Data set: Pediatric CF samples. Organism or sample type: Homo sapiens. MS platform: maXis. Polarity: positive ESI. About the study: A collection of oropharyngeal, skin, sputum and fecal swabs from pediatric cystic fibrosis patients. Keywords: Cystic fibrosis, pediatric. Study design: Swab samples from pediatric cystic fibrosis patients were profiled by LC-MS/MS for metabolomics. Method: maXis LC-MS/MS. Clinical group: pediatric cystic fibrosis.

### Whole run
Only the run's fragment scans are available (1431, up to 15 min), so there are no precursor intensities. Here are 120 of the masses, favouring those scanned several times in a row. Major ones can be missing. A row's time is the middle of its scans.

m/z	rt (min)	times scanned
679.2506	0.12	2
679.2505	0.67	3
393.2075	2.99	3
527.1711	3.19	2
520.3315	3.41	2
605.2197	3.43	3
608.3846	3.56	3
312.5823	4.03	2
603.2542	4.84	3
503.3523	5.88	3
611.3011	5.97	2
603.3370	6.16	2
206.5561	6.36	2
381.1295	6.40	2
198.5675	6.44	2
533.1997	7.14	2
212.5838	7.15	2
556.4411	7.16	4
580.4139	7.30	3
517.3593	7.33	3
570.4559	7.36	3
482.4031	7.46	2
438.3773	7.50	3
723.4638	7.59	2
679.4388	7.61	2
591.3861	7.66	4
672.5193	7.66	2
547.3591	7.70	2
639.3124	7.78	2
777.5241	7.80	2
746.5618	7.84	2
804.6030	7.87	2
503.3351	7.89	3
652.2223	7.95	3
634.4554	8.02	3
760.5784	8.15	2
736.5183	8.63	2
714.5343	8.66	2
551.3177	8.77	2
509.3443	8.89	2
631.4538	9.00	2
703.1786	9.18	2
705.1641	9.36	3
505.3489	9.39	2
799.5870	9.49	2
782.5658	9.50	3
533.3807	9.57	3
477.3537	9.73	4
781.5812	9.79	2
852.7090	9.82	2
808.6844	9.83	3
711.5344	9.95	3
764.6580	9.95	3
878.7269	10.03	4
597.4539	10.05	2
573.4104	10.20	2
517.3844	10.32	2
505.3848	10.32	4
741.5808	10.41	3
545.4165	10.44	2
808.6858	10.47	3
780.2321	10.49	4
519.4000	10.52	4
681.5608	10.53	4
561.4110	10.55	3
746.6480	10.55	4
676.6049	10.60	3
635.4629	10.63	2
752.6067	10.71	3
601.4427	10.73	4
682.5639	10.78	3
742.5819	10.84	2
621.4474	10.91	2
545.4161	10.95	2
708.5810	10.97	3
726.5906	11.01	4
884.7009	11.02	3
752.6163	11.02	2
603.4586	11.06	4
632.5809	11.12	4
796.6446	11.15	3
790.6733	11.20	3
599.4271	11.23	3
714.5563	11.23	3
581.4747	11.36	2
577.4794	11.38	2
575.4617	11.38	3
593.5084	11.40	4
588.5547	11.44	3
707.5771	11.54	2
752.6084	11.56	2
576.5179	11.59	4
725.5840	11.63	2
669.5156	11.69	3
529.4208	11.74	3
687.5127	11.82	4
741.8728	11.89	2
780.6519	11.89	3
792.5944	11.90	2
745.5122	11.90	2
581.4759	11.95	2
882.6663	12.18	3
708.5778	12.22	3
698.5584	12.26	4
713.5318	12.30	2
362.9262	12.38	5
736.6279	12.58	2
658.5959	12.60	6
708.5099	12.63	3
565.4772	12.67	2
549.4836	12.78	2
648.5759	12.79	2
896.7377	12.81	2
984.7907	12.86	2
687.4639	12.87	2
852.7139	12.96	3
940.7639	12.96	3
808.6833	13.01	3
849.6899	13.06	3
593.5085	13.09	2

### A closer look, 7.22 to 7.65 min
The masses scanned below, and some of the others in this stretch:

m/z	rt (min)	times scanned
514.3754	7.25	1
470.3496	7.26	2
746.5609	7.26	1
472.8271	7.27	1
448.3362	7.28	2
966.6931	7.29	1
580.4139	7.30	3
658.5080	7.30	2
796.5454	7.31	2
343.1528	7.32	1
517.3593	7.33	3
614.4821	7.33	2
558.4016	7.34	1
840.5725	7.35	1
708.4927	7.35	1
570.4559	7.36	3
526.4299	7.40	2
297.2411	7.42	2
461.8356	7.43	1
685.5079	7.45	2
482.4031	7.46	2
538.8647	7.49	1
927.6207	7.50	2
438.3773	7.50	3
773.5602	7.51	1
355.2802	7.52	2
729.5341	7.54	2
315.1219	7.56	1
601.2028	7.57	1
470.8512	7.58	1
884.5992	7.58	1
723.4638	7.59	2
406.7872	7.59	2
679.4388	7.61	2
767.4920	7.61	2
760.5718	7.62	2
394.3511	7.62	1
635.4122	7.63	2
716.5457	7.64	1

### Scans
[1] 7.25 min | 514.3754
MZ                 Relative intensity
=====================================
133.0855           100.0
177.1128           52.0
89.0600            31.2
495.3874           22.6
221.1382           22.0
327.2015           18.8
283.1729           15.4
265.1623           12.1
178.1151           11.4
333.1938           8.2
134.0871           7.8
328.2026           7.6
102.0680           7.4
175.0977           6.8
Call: Fragments with one fitting formula: 133.0855 C6H13O3+, 89.0600 C4H9O2+. Formula: undetermined. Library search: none.

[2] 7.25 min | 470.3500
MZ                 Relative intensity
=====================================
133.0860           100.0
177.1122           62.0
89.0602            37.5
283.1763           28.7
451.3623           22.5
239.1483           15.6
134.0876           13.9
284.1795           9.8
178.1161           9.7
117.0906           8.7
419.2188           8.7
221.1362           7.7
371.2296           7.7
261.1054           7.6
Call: Fragments with one fitting formula: 133.0860 C6H13O3+, 89.0602 C4H9O2+. Formula: undetermined. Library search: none.

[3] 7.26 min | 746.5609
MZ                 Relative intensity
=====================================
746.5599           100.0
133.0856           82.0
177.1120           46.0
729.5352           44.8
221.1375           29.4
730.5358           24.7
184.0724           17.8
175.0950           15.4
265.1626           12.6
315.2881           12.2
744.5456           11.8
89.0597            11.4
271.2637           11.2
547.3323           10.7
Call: Ion formula probably C37H80NO13+. (p = 0.53).
Possible structures for C37H76O13 [M+NH4]+ (probability):
- CCCCCCCCCCCCCOCCOCCOCCOCCOCCOCCOCCOCCOCCOCCOCCOCCO: 28%
- CC(C)CCCCCCCCCCOCCOCCOCCOCCOCCOCCOCCOCCOCCOCCOCCOCCO: 4%
- CCCCCCC(CCCCC)COCCOCCOCCOCCOCCOCCOCCOCCOCCOCCOCCOCCO: 3%
- something else: 65%
Peak formulas, by exact mass:
- m/z 89.0597 C4H9O2+
- m/z 133.0856 C6H13O3+
- m/z 177.1120 C8H17O4+
- m/z 221.1375 C10H21O5+
- m/z 265.1626 C12H25O6+
- m/z 271.2637 C17H35O2+
- m/z 315.2881 C19H39O3+
- m/z 547.3323 C24H51O13+ loss of C13H29N
- m/z 729.5352 C37H77O13+ loss of NH3
- m/z 746.5599 C37H80NO13+ precursor

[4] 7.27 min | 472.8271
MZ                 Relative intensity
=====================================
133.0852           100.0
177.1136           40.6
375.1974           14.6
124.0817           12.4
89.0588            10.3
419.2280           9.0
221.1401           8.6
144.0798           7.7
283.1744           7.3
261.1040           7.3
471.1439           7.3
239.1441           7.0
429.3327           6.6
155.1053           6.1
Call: Fragments with one fitting formula: 144.0798 C10H10N+, 89.0588 C4H9O2+. Formula: undetermined. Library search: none.

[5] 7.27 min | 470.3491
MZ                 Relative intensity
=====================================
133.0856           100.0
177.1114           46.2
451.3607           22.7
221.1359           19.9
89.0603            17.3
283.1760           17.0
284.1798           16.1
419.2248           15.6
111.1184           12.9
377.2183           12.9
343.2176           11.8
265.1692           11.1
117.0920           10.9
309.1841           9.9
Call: Fragments with one fitting formula: 133.0856 C6H13O3+, 89.0603 C4H9O2+. Formula: undetermined. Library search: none.

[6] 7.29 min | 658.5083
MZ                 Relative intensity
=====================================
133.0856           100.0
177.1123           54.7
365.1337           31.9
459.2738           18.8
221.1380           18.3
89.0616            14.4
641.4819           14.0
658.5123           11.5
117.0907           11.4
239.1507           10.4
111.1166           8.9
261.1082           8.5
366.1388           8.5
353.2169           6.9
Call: Likely formula C33H68O11 ([M+NH4]+, ion C33H72NO11+). (p = 0.87).
Possible structures for C33H68O11 [M+NH4]+ (probability):
- C13-Alcohol-10-ethoxylate, CCCCCCCCCCCCCOCCOCCOCCOCCOCCOCCOCCOCCOCCOCCO: 18%
- CC(C)CCCCCCCCCCOCCOCCOCCOCCOCCOCCOCCOCCOCCOCCO: 7%
- something else: 75%
Peak formulas, by exact mass:
- m/z 111.1166 C8H15+
- m/z 117.0907 C6H13O2+
- m/z 133.0856 C6H13O3+
- m/z 177.1123 C8H17O4+
- m/z 221.1380 C10H21O5+
- m/z 239.1507 C13H21NO3+•
- m/z 353.2169 C16H33O8+
- m/z 641.4819 C33H69O11+ loss of NH3
- m/z 658.5123 C33H72NO11+ precursor

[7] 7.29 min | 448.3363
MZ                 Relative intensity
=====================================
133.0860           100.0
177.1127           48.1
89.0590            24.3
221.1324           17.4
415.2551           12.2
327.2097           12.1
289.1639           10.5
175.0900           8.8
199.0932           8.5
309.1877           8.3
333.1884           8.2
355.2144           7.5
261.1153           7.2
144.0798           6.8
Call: Fragments with one fitting formula: 144.0798 C10H10N+, 133.0860 C6H13O3+, 89.0590 C4H9O2+. Formula: undetermined. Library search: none.

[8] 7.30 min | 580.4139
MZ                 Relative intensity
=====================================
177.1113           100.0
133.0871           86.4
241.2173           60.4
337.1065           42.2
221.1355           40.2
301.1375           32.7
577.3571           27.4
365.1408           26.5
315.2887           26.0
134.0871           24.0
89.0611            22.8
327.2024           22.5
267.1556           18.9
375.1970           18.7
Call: Formula: undetermined. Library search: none.

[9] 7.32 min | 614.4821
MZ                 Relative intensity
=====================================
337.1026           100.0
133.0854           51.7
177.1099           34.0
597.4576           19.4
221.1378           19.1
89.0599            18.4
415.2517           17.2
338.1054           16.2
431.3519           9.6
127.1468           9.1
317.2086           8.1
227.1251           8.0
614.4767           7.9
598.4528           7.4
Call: Likely formula C31H64O10 ([M+NH4]+, ion C31H68NO10+).

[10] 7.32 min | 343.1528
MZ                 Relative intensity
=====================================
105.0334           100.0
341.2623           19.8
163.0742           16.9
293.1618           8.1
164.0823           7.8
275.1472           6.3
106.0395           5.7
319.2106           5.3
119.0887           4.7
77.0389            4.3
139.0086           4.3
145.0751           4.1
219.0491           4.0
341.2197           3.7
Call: Likely formula C20H22O5 ([M+H]+, ion C20H23O5+). (p = 0.99).
Possible structures for C20H22O5 [M+H]+ (probability):
- 2-(2-benzoyloxypropoxy)propyl benzoate, CC(COC(=O)c1ccccc1)OCC(C)OC(=O)c1ccccc1: 20%
- Di(propylene glycol) dibenzoate, CC(COCC(C)OC(=O)c1ccccc1)OC(=O)c1ccccc1: 16%
- something else: 64%
Peak formulas, by exact mass:
- m/z 77.0389 C6H5+
- m/z 105.0334 C7H5O+
- m/z 163.0742 C10H11O2+ loss of C10H12O3

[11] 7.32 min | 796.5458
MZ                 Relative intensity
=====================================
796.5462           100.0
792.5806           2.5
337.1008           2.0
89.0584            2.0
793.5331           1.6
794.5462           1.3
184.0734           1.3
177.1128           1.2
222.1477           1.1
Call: Ion formula probably C44H79NO9P+.

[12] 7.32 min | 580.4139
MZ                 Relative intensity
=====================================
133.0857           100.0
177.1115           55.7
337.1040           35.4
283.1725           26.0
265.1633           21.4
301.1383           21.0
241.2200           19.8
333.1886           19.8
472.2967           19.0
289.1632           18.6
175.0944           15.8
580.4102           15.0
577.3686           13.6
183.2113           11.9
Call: Fragments with one fitting formula: 133.0857 C6H13O3+. Formula: undetermined. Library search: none.

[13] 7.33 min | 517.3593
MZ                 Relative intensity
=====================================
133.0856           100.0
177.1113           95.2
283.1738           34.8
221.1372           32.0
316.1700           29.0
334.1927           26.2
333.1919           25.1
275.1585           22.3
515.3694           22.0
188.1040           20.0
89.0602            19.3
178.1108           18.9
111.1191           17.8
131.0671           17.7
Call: Fragments with one fitting formula: 133.0856 C6H13O3+, 89.0602 C4H9O2+. Formula: undetermined. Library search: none.

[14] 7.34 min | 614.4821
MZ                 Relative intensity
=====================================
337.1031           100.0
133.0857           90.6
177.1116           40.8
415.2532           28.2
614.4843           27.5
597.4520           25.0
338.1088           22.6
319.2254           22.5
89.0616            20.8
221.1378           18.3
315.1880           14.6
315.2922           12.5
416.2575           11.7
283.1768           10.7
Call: Likely formula C31H64O10 ([M+NH4]+, ion C31H68NO10+). (p = 0.94). Class: Organooxygen compounds.
Peak formulas, by exact mass:
- m/z 133.0857 C6H13O3+
- m/z 177.1116 C8H17O4+
- m/z 221.1378 C10H21O5+
- m/z 283.1768 C15H25NO4+•
- m/z 315.2922 C22H37N+•
- m/z 319.2254 C20H31O3+
- m/z 415.2532 C18H39O10+ loss of C13H29N
- m/z 614.4843 C31H68NO10+ precursor

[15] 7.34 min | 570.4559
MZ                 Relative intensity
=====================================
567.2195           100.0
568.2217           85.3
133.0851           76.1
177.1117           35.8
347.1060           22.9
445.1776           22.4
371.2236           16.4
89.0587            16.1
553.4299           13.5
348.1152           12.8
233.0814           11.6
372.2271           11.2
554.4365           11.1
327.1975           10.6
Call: Ion formula probably C29H64NO9+. This scan alone may not settle the call. Some main peaks are unassigned, so the spectrum may be mixed.

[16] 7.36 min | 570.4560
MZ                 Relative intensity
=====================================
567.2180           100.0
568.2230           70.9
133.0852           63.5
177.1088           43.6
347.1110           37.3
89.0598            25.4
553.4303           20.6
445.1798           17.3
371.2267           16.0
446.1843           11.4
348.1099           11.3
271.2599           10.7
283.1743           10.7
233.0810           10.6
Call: Likely formula C29H60O9 ([M+NH4]+, ion C29H64NO9+). Some main peaks are unassigned, so the spectrum may be mixed.

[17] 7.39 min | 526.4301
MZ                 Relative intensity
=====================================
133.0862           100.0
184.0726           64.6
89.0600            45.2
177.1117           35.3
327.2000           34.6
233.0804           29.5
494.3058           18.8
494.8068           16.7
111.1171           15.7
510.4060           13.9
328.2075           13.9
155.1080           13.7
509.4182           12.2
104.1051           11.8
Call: Fragments with one fitting formula: 133.0862 C6H13O3+, 111.1171 C8H15+, 89.0600 C4H9O2+. Formula: undetermined. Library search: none.

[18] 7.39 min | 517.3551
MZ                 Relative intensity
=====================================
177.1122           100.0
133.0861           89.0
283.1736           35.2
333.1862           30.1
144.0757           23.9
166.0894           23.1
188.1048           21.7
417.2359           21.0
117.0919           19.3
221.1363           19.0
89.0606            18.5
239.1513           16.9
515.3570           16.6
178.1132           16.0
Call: Fragments with one fitting formula: 144.0757 C5H10N3O2+, 133.0861 C6H13O3+. Formula: undetermined. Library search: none.

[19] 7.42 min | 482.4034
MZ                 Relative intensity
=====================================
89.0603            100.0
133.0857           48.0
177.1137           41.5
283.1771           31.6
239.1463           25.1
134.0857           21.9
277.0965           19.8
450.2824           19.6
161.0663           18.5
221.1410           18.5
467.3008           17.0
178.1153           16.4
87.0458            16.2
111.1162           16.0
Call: Ion formula C25H56NO7+; adduct and structure open. This scan alone may not settle the call.

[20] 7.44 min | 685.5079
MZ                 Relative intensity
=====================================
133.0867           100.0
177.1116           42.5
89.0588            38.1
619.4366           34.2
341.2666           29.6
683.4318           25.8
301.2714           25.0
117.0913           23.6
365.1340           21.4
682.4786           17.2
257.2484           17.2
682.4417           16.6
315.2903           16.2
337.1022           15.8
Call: Likely formula C35H72O12 ([M+H]+, ion C35H73O12+).

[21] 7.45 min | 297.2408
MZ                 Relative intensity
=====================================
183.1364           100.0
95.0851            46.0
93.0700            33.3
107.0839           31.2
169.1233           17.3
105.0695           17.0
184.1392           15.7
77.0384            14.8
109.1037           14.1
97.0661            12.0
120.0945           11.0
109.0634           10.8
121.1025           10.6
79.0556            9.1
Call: Ion formula probably C18H33O3+.

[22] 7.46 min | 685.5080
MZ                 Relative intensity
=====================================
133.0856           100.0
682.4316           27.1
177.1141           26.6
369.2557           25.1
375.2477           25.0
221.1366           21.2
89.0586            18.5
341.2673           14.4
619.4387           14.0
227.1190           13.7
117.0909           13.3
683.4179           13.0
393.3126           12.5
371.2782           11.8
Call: Ion formula probably C35H73O12+. (p = 0.60).
Possible structures for C35H72O12 [M+H]+ (probability):
- CCCCCCCCCCCCCOCCOCCOCCOCCOCCOCCOCCOCCOCCOCCOCCO: 9%
- CC(C)CCCCCCCCCCOCCOCCOCCOCCOCCOCCOCCOCCOCCOCCOCCO: 4%
- something else: 87%
Peak formulas, by exact mass:
- m/z 89.0586 C4H9O2+
- m/z 117.0909 C6H13O2+
- m/z 133.0856 C6H13O3+
- m/z 221.1366 C10H21O5+
- m/z 341.2673 C20H37O4+
- m/z 369.2557 C28H33+
- m/z 371.2782 C21H39O5+
- m/z 619.4387 C33H63O10+

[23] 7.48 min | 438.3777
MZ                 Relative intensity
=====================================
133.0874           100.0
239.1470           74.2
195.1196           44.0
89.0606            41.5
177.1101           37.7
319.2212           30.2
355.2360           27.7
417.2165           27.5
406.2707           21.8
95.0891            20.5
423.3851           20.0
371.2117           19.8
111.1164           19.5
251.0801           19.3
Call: Ion formula probably C23H52NO6+. This scan alone may not settle the call. Some main peaks are unassigned, so the spectrum may be mixed.

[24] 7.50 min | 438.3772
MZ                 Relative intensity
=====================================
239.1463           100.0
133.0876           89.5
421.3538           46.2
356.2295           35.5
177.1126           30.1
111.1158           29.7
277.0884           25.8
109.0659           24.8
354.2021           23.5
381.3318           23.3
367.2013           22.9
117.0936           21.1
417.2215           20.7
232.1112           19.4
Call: Ion formula probably C23H52NO6+. Some main peaks are unassigned, so the spectrum may be mixed.

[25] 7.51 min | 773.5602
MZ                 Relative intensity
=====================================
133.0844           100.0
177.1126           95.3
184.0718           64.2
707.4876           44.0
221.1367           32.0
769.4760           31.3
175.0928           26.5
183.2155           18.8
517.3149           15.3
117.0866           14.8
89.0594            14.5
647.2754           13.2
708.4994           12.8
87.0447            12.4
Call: Fragments with one fitting formula: 89.0594 C4H9O2+. Formula: undetermined. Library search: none.

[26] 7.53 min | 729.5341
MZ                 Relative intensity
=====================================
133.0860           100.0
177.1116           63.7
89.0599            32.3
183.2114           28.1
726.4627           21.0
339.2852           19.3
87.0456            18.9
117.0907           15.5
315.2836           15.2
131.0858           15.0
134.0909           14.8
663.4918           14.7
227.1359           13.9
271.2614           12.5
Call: Likely formula C37H76O13 ([M+H]+, ion C37H77O13+). (p = 0.75). Class: Organooxygen compounds.
Possible structures for C37H76O13 [M+H]+ (probability):
- CCCCCCCCCCCCCOCCOCCOCCOCCOCCOCCOCCOCCOCCOCCOCCOCCO: 14%
- CC(C)CCCCCCCCCCOCCOCCOCCOCCOCCOCCOCCOCCOCCOCCOCCOCCO: 6%
- something else: 80%
Peak formulas, by exact mass:
- m/z 89.0599 C4H9O2+
- m/z 117.0907 C6H13O2+
- m/z 131.0858 C10H11+
- m/z 133.0860 C6H13O3+
- m/z 177.1116 C8H17O4+
- m/z 271.2614 C17H35O2+

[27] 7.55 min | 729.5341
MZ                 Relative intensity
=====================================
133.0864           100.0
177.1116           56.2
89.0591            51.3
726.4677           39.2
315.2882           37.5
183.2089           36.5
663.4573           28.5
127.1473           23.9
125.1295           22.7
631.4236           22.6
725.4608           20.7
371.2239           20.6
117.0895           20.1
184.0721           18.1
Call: Likely formula C37H76O13 ([M+H]+, ion C37H77O13+). (p = 0.72).
Possible structures for C37H76O13 [M+H]+ (probability):
- CCCCCCCCCCCCCOCCOCCOCCOCCOCCOCCOCCOCCOCCOCCOCCOCCO: 10%
- CC(C)CCCCCCCCCCOCCOCCOCCOCCOCCOCCOCCOCCOCCOCCOCCOCCO: 4%
- something else: 86%
Peak formulas, by exact mass:
- m/z 89.0591 C4H9O2+
- m/z 127.1473 C9H19+
- m/z 133.0864 C6H13O3+
- m/z 177.1116 C8H17O4+
- m/z 315.2882 C19H39O3+
- m/z 631.4236 C30H63O13+ loss of C7H14

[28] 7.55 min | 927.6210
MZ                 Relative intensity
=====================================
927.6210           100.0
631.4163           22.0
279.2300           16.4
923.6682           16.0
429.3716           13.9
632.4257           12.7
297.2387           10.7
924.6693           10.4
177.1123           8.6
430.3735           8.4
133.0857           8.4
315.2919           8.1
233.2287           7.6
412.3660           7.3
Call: Fragments with one fitting formula: 133.0857 C6H13O3+. Formula: undetermined. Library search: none.

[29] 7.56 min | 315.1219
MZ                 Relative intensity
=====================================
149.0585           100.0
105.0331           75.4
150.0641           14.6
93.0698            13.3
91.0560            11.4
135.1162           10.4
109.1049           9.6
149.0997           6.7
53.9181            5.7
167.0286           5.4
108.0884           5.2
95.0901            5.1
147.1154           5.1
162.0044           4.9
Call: Tentatively Diethylene glycol dibenzoate, O=C(OCCOCCOC(=O)c1ccccc1)c1ccccc1 (C18H18O5, [M+H]+). (p = 0.57).
Possible structures for C18H18O5 [M+H]+ (probability):
- Diethylene glycol dibenzoate, O=C(OCCOCCOC(=O)c1ccccc1)c1ccccc1: 57%
- something else: 43%
Peak formulas, by exact mass:
- m/z 93.0698 C7H9+
- m/z 105.0331 C7H5O+
- m/z 135.1162 C10H15+ loss of C8H4O5
- m/z 149.0585 C9H9O2+ loss of C9H10O3

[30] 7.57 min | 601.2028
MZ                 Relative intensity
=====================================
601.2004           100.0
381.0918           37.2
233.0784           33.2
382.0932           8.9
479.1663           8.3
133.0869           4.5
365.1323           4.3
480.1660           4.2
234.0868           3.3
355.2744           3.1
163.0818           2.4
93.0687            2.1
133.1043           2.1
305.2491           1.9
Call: Ion formula probably C32H34NaO10+. This scan alone may not settle the call. (p = 0.79).
Peak formulas, by exact mass:
- m/z 93.0687 C7H9+
- m/z 233.0784 C11H14NaO4+
- m/z 365.1323 C29H17+
- m/z 381.0918 C19H18NaO7+
- m/z 601.2004 C32H34NaO10+ precursor

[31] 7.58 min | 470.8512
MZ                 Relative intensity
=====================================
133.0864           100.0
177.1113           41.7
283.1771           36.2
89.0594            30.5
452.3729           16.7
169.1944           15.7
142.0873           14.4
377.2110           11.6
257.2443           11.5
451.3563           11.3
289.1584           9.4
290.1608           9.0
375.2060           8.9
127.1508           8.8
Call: Fragments with one fitting formula: 169.1944 C12H25+, 133.0864 C6H13O3+, 89.0594 C4H9O2+. Formula: undetermined. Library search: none.

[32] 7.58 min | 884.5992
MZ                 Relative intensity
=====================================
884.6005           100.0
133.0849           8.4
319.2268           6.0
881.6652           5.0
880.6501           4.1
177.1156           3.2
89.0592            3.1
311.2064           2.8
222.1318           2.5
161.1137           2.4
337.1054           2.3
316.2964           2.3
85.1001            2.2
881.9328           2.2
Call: Fragments with one fitting formula: 89.0592 C4H9O2+, 85.1001 C6H13+. Formula: undetermined. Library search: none.

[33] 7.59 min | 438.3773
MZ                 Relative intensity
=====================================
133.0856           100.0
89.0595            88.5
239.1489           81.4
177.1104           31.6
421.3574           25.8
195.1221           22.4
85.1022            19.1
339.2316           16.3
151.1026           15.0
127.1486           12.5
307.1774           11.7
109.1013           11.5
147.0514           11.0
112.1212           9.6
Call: Ion formula probably C23H52NO6+. (p = 0.58).
Peak formulas, by exact mass:
- m/z 109.1013 C8H13+
- m/z 127.1486 C9H19+
- m/z 195.1221 C8H19O5+
- m/z 239.1489 C10H23O6+ loss of C13H29N

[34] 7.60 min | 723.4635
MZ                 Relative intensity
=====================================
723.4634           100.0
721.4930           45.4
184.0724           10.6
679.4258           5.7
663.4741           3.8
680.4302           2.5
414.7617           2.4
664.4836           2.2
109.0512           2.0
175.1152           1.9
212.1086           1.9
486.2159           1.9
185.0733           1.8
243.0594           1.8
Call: Ion formula probably C35H72KO12+. This ion alone may not settle the call.

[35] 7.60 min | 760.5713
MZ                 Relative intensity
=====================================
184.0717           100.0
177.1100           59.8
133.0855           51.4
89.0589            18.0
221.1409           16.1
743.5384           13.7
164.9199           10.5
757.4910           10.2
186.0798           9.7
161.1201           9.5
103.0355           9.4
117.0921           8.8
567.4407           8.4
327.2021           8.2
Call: Fragments with one fitting formula: 89.0589 C4H9O2+. Formula: undetermined. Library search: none.

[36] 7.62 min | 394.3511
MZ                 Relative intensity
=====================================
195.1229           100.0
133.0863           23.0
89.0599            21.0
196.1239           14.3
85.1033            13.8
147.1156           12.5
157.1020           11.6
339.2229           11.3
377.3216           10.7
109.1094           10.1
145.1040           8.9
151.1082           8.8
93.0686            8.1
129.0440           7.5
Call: Ion formula probably C21H48NO5+. (p = 0.58).
Possible structures for C21H44O5 [M+NH4]+ (probability):
- 2-[2-[2-(2-tridecoxyethoxy)ethoxy]ethoxy]ethanol, CCCCCCCCCCCCCOCCOCCOCCOCCO: 37%
- 2-[2-[2-[2-(11-methyldodecoxy)ethoxy]ethoxy]ethoxy]ethanol, CC(C)CCCCCCCCCCOCCOCCOCCOCCO: 4%
- something else: 59%
Peak formulas, by exact mass:
- m/z 147.1156 C11H15+
- m/z 195.1229 C8H19O5+ loss of C13H29N

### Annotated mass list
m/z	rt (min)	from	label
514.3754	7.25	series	probably an ethoxylated polymer, in a series 44.026 Da apart in neutral mass
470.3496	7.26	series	probably an ethoxylated polymer, in a series 44.026 Da apart in neutral mass
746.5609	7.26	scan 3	tentatively C37H80NO13+
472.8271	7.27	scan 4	unknown
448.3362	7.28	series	probably an ethoxylated polymer, in a series 44.026 Da apart in neutral mass
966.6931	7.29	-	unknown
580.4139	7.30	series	probably an ethoxylated polymer, in a series 44.026 Da apart in neutral mass
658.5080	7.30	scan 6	probably C33H68O11 [M+NH4]+, in a PEG-type series, so probably a contaminant
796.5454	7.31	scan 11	tentatively C44H79NO9P+
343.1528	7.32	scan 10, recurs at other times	probably C20H22O5 [M+H]+ (perhaps background, or a peak's tail)
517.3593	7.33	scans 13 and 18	unknown
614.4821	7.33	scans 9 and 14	probably C31H64O10 [M+NH4]+, in a PEG-type series, so probably a contaminant
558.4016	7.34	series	probably an ethoxylated polymer, in a series 44.026 Da apart in neutral mass
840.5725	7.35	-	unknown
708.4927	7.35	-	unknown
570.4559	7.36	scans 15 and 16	probably C29H60O9 [M+NH4]+ (the spectrum may be mixed), in a PEG-type series, so probably a contaminant
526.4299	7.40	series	probably an ethoxylated polymer, in a series 44.026 Da apart in neutral mass
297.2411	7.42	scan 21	tentatively C18H33O3+
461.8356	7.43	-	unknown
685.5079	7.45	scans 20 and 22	probably C35H72O12 [M+H]+
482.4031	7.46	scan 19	probably C25H56NO7+, in a PEG-type series, so probably a contaminant
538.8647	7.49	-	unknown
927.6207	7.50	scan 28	unknown
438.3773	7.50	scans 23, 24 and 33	tentatively C23H52NO6+ (the spectrum may be mixed), in a PEG-type series, so probably a contaminant
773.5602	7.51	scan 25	unknown
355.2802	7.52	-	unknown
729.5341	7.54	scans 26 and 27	probably C37H76O13 [M+H]+
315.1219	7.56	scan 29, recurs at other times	tentatively Diethylene glycol dibenzoate, C18H18O5 [M+H]+, usually a lab contaminant (perhaps background, or a peak's tail)
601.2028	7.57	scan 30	tentatively C32H34NaO10+
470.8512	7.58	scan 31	unknown
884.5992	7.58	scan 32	unknown
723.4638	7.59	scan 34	tentatively C35H72KO12+, in a PEG-type series, so probably a contaminant
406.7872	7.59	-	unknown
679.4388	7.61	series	probably an ethoxylated polymer, in a series 44.026 Da apart in neutral mass
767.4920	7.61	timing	probably [M+K]+ of the molecule that gives 729.5341 (C37H76O13)
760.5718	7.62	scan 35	unknown
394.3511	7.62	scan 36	tentatively C21H48NO5+, in a PEG-type series, so probably a contaminant
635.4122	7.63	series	probably an ethoxylated polymer, in a series 44.026 Da apart in neutral mass
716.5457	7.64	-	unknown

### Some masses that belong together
- At 7.54 min, 2 masses probably come from one molecule, C37H76O13: 729.5341 [M+H]+ and 767.4920 [M+K]+.